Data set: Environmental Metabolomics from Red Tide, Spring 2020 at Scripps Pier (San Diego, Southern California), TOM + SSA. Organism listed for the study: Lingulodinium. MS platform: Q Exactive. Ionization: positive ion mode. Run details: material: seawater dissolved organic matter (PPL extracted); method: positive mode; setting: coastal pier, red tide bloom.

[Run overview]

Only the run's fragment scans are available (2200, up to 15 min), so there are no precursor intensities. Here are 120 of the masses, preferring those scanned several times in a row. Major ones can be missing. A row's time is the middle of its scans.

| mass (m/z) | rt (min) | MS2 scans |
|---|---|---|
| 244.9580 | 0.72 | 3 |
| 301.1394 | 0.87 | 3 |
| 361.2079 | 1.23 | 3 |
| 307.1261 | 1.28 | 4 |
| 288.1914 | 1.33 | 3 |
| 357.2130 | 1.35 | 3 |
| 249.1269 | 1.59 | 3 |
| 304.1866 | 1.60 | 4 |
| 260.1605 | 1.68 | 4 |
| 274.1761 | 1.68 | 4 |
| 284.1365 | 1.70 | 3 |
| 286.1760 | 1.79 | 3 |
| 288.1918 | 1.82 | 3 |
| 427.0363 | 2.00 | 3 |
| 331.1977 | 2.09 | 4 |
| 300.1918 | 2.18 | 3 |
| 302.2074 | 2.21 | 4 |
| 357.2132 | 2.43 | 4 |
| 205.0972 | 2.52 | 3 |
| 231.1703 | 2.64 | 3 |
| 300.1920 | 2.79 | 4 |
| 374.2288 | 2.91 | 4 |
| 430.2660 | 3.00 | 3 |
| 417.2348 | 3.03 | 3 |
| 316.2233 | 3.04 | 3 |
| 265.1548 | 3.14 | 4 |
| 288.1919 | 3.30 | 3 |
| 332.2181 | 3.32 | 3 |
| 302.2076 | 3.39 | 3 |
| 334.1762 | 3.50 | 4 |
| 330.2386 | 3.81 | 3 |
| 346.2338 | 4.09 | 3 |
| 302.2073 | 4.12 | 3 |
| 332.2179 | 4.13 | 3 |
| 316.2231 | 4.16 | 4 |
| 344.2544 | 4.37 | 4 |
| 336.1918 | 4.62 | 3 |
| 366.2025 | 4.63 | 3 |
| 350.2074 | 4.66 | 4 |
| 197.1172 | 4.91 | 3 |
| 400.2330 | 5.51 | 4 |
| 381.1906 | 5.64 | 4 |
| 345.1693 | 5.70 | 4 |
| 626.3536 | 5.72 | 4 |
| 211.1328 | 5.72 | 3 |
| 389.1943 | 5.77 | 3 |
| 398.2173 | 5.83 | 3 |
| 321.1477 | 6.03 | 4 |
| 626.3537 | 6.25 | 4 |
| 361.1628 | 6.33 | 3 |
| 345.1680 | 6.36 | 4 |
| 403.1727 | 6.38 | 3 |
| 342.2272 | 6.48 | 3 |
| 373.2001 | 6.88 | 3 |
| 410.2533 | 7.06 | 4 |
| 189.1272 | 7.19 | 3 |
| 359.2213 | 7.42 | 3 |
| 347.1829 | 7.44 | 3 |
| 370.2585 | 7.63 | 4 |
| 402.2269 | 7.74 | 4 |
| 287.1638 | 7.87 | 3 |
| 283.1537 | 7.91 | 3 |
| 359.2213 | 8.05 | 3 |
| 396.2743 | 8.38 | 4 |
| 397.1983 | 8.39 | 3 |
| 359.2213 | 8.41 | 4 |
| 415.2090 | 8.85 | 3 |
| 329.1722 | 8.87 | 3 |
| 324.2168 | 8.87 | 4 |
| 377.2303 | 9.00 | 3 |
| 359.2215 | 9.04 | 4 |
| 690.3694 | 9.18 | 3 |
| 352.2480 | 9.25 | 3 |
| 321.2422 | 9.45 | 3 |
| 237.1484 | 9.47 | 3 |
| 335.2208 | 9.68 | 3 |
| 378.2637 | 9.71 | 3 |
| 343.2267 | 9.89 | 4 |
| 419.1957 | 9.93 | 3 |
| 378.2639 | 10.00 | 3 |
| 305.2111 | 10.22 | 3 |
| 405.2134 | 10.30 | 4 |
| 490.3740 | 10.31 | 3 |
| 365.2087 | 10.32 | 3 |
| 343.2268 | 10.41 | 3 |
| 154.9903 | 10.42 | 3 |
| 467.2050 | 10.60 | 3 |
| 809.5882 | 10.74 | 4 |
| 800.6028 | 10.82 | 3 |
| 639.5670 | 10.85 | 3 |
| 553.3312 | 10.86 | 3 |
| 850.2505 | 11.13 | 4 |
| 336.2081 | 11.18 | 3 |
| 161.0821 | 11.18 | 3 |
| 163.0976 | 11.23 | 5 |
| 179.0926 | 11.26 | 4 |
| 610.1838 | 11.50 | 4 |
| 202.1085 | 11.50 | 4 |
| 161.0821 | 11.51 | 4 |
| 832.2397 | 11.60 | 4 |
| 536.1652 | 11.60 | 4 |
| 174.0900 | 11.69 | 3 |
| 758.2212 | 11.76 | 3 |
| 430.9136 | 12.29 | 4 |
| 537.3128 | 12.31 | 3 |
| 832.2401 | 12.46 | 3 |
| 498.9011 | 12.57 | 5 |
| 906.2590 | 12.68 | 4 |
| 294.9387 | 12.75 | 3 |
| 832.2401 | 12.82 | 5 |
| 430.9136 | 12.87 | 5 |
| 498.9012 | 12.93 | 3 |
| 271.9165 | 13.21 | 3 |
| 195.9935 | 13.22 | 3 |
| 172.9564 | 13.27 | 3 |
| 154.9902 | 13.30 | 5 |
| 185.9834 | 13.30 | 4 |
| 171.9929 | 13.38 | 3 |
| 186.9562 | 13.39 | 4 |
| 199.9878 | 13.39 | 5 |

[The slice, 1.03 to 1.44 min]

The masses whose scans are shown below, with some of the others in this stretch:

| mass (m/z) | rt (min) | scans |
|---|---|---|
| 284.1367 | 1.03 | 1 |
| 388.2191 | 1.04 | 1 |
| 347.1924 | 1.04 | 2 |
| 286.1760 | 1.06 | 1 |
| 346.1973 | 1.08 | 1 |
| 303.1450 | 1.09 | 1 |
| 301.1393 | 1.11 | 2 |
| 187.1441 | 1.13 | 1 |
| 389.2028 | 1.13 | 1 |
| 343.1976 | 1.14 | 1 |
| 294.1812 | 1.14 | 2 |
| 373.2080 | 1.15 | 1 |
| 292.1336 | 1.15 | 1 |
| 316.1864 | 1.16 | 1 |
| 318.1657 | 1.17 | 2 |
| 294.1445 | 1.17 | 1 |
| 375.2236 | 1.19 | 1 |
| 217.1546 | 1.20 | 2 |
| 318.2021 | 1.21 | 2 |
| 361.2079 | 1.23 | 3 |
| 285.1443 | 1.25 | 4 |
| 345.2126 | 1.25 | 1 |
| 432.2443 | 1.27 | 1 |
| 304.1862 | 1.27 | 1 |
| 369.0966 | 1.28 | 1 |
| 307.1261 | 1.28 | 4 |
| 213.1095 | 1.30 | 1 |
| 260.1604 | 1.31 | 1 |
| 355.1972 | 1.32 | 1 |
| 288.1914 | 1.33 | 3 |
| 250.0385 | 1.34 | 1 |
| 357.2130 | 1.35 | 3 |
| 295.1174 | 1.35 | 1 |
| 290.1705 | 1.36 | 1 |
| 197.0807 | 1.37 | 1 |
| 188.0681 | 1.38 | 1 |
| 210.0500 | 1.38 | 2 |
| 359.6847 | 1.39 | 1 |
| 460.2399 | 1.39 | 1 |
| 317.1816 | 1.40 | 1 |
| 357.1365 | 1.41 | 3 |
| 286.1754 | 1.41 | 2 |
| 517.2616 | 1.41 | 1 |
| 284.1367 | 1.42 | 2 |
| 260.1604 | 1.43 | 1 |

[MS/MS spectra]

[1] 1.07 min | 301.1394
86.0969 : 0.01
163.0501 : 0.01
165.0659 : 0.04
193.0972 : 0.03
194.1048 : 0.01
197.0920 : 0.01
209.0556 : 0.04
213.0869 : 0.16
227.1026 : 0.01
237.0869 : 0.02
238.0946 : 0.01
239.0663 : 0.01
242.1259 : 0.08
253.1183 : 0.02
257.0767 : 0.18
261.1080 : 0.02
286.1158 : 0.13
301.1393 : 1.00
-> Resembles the [M+H]+ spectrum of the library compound (CCC=NC1=C(OC)C(=NCC(=O)O)CC(O)(CO)C1, m/z 285.1445); the precursor differs by +O. (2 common, 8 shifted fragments) Likely C13H20N2O6, observed as [M+H]+. The formula is firmer than the structure.

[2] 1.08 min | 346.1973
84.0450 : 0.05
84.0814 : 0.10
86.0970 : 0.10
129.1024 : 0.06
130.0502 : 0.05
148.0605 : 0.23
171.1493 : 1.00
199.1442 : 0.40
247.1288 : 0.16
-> Peaks explained: 199.1442 C10H19N2O2+, 171.1493 C9H19N2O+. [M+H]+ of C15H27N3O6; a weak lead is Val-Val-Glu, CC(C)C(N)C(=O)NC(C(=O)NC(CCC(=O)O)C(=O)O)C(C)C or something close to it. (p = 0.53) Likely class: Polypeptides.

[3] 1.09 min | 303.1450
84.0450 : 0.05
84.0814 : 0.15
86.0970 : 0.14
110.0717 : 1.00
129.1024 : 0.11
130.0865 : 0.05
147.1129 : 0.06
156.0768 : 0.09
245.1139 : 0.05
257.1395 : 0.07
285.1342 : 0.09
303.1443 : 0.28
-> Assigned product ions: 285.1342 C15H17N4O2+, 156.0768 C6H10N3O2+, 129.1024 C6H13N2O+, 110.0717 C5H8N3+, 86.0970 C5H12N+, 84.0814 C5H10N+. [M+H]+ of C15H18N4O3; a weak lead is Histidinyl-Phenylalanine, NC(Cc1cnc[nH]1)C(=O)NC(Cc1ccccc1)C(=O)O or something close to it. (p = 0.51). Likely class: Carboxylic acids and derivatives.
Ranked candidates for C15H18N4O3 [M+H]+:
- Histidinyl-Phenylalanine, NC(Cc1cnc[nH]1)C(=O)NC(Cc1ccccc1)C(=O)O: 0.34
- Phe-his, NC(Cc1ccccc1)C(=O)NC(Cc1cnc[nH]1)C(=O)O: 0.05
- something else: 0.61

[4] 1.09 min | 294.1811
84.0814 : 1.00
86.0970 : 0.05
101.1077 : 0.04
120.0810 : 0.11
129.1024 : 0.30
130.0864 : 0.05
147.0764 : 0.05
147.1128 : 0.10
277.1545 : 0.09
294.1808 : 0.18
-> Peaks explained: 129.1024 C6H13N2O+, 120.0810 C8H10N+, 84.0814 C5H10N+. [M+H]+ of C15H23N3O3; a weak lead is Lysylphenylalanine, NCCCCC(N)C(=O)NC(Cc1ccccc1)C(=O)O or something close to it. (p = 0.58) Likely class: Carboxylic acids and derivatives.

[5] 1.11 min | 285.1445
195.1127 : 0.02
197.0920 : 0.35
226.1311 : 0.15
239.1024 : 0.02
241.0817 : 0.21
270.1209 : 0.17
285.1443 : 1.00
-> C13H20N2O5, seen as [M+H]+. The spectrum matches Palythene, CC=CNC1=C(OC)C(=NCC(=O)O)CC(O)(CO)C1 (MSI level 2). Could also be CCC=NC1=C(OC)C(=NCC(=O)O)CC(O)(CO)C1. (Carboxylic acids and derivatives)

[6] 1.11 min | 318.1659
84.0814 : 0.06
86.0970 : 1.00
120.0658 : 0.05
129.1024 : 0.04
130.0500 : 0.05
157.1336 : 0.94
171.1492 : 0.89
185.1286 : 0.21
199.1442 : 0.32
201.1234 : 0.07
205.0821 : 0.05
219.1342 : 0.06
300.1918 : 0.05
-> Ion C13H24N3O6+, likely [M+H]+ of C13H23N3O6; structure open. (p = 0.95) Likely class: Polypeptides.

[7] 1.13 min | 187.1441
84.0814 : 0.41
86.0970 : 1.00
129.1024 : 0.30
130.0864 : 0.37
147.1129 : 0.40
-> Peaks explained: 147.1129 C6H15N2O2+, 130.0864 C6H12NO2+, 129.1024 C6H13N2O+, 86.0970 C5H12N+, 84.0814 C5H10N+. Ion C9H19N2O2+, likely [M+H]+ of C9H18N2O2; structure open. (p = 0.80) Likely class: Carboxylic acids and derivatives.

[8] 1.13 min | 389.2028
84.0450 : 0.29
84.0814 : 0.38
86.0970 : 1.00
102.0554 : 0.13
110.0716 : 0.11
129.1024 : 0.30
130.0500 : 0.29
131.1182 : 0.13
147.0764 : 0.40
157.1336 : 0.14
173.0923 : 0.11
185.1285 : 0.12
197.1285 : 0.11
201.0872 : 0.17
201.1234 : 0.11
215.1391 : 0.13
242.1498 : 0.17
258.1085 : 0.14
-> Ion C16H29N4O7+, likely [M+H]+ of C16H28N4O7; structure open. (p = 0.91) Likely class: Polypeptides. A better scan would help confirm this.

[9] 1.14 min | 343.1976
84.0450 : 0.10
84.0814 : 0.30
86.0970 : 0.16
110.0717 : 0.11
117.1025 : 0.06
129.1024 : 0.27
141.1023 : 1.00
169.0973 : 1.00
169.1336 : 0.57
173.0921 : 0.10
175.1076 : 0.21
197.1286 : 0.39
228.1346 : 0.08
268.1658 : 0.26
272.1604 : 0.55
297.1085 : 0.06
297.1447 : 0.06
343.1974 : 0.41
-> Mass differences fit C2H5NO2 to 268.1658. Ion formula probably C15H27N4O5+. (p = 0.79)

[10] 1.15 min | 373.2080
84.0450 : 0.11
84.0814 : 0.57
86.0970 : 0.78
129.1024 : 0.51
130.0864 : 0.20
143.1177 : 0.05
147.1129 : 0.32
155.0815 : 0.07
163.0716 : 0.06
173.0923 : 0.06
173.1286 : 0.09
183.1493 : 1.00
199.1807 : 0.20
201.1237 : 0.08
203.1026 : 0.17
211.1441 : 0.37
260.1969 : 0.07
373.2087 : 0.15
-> Fragment formulas: 211.1441 C11H19N2O2+, 183.1493 C10H19N2O+, 147.1129 C6H15N2O2+, 129.1024 C6H13N2O+, 86.0970 C5H12N+, 84.0814 C5H10N+. Ion C16H29N4O6+, likely [M+H]+ of C16H28N4O6; structure open. (p = 0.99)

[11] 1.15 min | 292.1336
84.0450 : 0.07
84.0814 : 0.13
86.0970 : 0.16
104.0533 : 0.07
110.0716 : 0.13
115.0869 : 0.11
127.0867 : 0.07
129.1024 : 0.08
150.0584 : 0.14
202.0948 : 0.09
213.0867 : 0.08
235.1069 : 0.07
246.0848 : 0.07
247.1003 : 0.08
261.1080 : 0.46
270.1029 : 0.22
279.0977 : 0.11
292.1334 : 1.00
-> Small ions: 129.1024 C6H13N2O+, 127.0867 C6H11N2O+, 115.0869 C5H11N2O+, 110.0716 C5H8N3+, 86.0970 C5H12N+. Possible markers: 110.0716 (histidine immonium), 86.0970 (leucine or isoleucine immonium).

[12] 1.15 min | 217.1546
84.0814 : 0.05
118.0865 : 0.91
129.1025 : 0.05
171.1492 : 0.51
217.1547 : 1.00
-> Ion C10H21N2O3+, likely [M+H]+ of C10H20N2O3; structure open. (p = 0.96) Likely class: Carboxylic acids and derivatives.

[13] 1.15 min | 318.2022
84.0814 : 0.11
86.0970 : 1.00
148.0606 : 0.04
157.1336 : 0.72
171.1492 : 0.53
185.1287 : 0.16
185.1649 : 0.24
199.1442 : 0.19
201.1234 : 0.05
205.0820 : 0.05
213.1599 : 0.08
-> Ion C14H28N3O5+, likely [M+H]+ of C14H27N3O5; structure open. (p = 0.98)

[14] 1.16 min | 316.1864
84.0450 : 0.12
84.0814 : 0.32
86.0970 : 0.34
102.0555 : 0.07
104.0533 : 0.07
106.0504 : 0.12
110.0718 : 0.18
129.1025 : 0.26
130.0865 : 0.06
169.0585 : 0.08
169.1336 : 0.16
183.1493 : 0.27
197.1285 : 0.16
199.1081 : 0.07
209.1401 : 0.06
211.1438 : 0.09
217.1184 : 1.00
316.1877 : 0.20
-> Ion C14H26N3O5+, likely [M+H]+ of C14H25N3O5; structure open. (p = 0.98)

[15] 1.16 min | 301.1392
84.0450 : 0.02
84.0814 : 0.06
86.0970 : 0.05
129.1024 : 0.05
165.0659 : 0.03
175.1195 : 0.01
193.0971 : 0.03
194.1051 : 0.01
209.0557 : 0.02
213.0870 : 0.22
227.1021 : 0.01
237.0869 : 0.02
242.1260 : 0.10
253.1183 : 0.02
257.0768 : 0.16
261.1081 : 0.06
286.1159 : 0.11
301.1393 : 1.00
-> Assigned product ions: 257.0768 C10H13N2O6+, 213.0870 C9H13N2O4+. Ion C13H21N2O6+, likely [M+H]+ of C13H20N2O6; structure open. (p = 0.95) Likely class: Carboxylic acids and derivatives.

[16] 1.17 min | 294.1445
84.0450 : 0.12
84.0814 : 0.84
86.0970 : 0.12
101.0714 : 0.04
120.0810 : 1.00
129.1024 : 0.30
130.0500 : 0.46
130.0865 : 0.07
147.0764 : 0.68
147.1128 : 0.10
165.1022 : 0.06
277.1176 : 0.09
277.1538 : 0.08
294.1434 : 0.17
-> Neutral formula C14H19N3O4 ([M+H]+); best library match Phe-Gln, SMILES O=C(N)CCC(NC(=O)C(N)Cc1ccccc1)C(=O)O. Belongs to Carboxylic acids and derivatives.

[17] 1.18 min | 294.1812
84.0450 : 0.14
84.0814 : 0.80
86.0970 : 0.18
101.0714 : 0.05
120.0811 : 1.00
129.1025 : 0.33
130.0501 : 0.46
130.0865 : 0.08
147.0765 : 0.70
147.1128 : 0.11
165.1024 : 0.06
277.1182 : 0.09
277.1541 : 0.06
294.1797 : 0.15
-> Assigned ions: 120.0811 C8H10N+, 84.0814 C5H10N+. [M+H]+ of C15H23N3O3; a weak lead is phenylalanyllysine, NCCCCC(NC(=O)C(N)Cc1ccccc1)C(=O)O or something close to it. (p = 0.50). Likely class: Carboxylic acids and derivatives.
Ranked candidates for C15H23N3O3 [M+H]+:
- phenylalanyllysine, NCCCCC(NC(=O)C(N)Cc1ccccc1)C(=O)O: 0.39
- Lysylphenylalanine, NCCCCC(N)C(=O)NC(Cc1ccccc1)C(=O)O: 0.25
- NC(CCCCNC(=O)C(N)Cc1ccccc1)C(=O)O: 0.03
- something else: 0.33

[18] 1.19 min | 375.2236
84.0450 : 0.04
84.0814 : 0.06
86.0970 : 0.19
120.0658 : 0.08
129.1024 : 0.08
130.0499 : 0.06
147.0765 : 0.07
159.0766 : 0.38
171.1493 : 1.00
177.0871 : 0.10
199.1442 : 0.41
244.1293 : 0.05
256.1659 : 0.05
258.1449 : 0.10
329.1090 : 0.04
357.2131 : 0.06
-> Ion C16H31N4O6+, likely [M+H]+ of C16H30N4O6; structure open. (p = 0.88) Likely class: Polypeptides.

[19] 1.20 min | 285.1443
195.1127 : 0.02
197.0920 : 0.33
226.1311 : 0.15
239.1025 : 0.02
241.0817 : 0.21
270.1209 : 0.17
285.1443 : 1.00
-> [M+H]+, C13H20N2O5, CC=CNC1=C(OC)C(=NCC(=O)O)CC(O)(CO)C1, Palythene [level 2] The spectrum does not separate it from CCC=NC1=C(OC)C(=NCC(=O)O)CC(O)(CO)C1. Belongs to Organic acids and derivatives > Carboxylic acids and derivatives.

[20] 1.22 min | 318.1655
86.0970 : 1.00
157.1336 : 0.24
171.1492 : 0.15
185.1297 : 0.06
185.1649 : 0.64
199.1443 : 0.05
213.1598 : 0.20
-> Assigned product ions: 185.1649 C10H21N2O+, 157.1336 C8H17N2O+, 86.0970 C5H12N+. Ion C13H24N3O6+, likely [M+H]+ of C13H23N3O6; structure open. (p = 0.98) Likely class: Polypeptides.

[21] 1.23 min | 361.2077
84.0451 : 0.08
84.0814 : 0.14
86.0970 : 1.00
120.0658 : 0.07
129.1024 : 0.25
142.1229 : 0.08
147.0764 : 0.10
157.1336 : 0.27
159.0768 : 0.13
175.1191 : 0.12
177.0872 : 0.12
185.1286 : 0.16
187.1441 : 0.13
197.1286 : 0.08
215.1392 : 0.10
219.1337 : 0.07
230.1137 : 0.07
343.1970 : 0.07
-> Ion C15H29N4O6+, likely [M+H]+ of C15H28N4O6; structure open. (p = 0.94)

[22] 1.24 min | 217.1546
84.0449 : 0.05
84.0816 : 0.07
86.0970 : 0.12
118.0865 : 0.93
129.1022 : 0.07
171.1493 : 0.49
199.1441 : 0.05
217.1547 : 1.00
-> Fragment formulas: 171.1493 C9H19N2O+, 118.0865 C5H12NO2+, 86.0970 C5H12N+. Ion C10H21N2O3+, likely [M+H]+ of C10H20N2O3; structure open. (p = 0.92) Likely class: Carboxylic acids and derivatives.

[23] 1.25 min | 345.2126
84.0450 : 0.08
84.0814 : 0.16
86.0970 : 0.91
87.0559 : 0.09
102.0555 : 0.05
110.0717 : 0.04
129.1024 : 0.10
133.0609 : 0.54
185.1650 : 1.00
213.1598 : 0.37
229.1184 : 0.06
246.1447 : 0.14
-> Ion C15H29N4O5+, likely [M+H]+ of C15H28N4O5; structure open. (p = 0.94) Likely class: Polypeptides.

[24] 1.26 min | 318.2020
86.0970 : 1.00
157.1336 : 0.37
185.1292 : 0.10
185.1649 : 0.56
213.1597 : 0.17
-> Ion C14H28N3O5+, likely [M+H]+ of C14H27N3O5; structure open. (p = 0.98)

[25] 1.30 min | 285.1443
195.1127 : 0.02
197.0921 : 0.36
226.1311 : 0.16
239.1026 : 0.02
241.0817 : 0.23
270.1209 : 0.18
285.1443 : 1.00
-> [M+H]+ of Palythene (C13H20N2O5); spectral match. CC=CNC1=C(OC)C(=NCC(=O)O)CC(O)(CO)C1 Ambiguous: CCC=NC1=C(OC)C(=NCC(=O)O)CC(O)(CO)C1 fits too. Belongs to Organic acids and derivatives / Carboxylic acids and derivatives.

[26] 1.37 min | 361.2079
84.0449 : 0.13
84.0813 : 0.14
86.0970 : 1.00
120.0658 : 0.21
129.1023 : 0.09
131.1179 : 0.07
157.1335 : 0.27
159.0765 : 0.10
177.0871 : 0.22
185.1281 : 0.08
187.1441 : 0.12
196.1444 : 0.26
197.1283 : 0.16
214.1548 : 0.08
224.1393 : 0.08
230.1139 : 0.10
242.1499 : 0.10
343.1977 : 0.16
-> Assigned product ions: 197.1283 C10H17N2O2+, 196.1444 C10H18N3O+, 177.0871 C6H13N2O4+, 157.1335 C8H17N2O+, 120.0658 C4H10NO3+, 86.0970 C5H12N+. Ion C15H29N4O6+, likely [M+H]+ of C15H28N4O6; structure open. (p = 0.94)

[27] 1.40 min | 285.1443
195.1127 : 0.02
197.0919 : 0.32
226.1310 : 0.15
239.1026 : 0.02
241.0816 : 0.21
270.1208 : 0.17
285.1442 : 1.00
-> Assigned product ions: 241.0816 C10H13N2O5+, 197.0919 C9H13N2O3+. C13H20N2O5, seen as [M+H]+. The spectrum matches Palythene, CC=CNC1=C(OC)C(=NCC(=O)O)CC(O)(CO)C1 (MSI level 2). Could also be CCC=NC1=C(OC)C(=NCC(=O)O)CC(O)(CO)C1. Belongs to Organic acids and derivatives > Carboxylic acids and derivatives.

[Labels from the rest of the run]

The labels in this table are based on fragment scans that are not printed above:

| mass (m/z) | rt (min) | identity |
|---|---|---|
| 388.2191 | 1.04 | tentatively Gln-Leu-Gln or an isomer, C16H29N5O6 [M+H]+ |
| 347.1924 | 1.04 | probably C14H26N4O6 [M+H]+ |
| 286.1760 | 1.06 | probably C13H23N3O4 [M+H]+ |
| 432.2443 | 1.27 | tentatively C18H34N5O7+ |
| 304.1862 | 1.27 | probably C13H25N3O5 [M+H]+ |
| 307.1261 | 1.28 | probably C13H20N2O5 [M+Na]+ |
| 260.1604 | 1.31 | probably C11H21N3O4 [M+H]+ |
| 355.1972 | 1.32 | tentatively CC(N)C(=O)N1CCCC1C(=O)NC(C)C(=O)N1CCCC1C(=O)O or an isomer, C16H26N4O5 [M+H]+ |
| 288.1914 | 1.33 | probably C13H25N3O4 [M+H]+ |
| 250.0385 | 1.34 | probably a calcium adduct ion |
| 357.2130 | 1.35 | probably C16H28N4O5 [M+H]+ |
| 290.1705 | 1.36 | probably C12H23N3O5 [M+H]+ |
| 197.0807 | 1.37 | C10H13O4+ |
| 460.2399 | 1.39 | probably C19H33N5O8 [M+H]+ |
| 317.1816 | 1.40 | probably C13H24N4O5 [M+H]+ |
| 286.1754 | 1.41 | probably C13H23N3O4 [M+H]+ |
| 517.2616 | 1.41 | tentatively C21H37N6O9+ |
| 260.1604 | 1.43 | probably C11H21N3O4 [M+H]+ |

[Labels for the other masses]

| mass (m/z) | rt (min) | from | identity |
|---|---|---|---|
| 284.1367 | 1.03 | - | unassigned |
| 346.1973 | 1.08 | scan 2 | tentatively Val-Val-Glu or an isomer, C15H27N3O6 [M+H]+ |
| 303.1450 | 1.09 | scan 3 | tentatively Histidinyl-Phenylalanine or an isomer, C15H18N4O3 [M+H]+ |
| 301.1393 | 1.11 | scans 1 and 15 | probably C13H20N2O6 [M+H]+ |
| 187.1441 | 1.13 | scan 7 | probably C9H18N2O2 [M+H]+ |
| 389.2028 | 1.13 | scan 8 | probably C16H28N4O7 [M+H]+ |
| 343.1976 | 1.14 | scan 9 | tentatively C15H27N4O5+ |
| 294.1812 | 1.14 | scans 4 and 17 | tentatively Lysylphenylalanine or an isomer, C15H23N3O3 [M+H]+ |
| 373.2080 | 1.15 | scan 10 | probably C16H28N4O6 [M+H]+ |
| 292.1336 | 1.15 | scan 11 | unassigned |
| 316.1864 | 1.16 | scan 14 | probably C14H25N3O5 [M+H]+ |
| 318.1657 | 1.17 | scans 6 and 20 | probably C13H23N3O6 [M+H]+ |
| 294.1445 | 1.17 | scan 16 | putatively Phe-Gln, C14H19N3O4 [M+H]+ |
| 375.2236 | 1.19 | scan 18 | probably C16H30N4O6 [M+H]+ |
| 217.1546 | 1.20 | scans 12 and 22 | probably C10H20N2O3 [M+H]+ |
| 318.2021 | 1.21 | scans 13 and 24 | probably C14H27N3O5 [M+H]+ |
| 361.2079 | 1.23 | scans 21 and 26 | probably C15H28N4O6 [M+H]+ |
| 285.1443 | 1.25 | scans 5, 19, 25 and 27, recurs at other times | putatively Palythene or an isomer, C13H20N2O5 [M+H]+ (perhaps background, or a peak's tail) |
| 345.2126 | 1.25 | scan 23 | probably C15H28N4O5 [M+H]+ |
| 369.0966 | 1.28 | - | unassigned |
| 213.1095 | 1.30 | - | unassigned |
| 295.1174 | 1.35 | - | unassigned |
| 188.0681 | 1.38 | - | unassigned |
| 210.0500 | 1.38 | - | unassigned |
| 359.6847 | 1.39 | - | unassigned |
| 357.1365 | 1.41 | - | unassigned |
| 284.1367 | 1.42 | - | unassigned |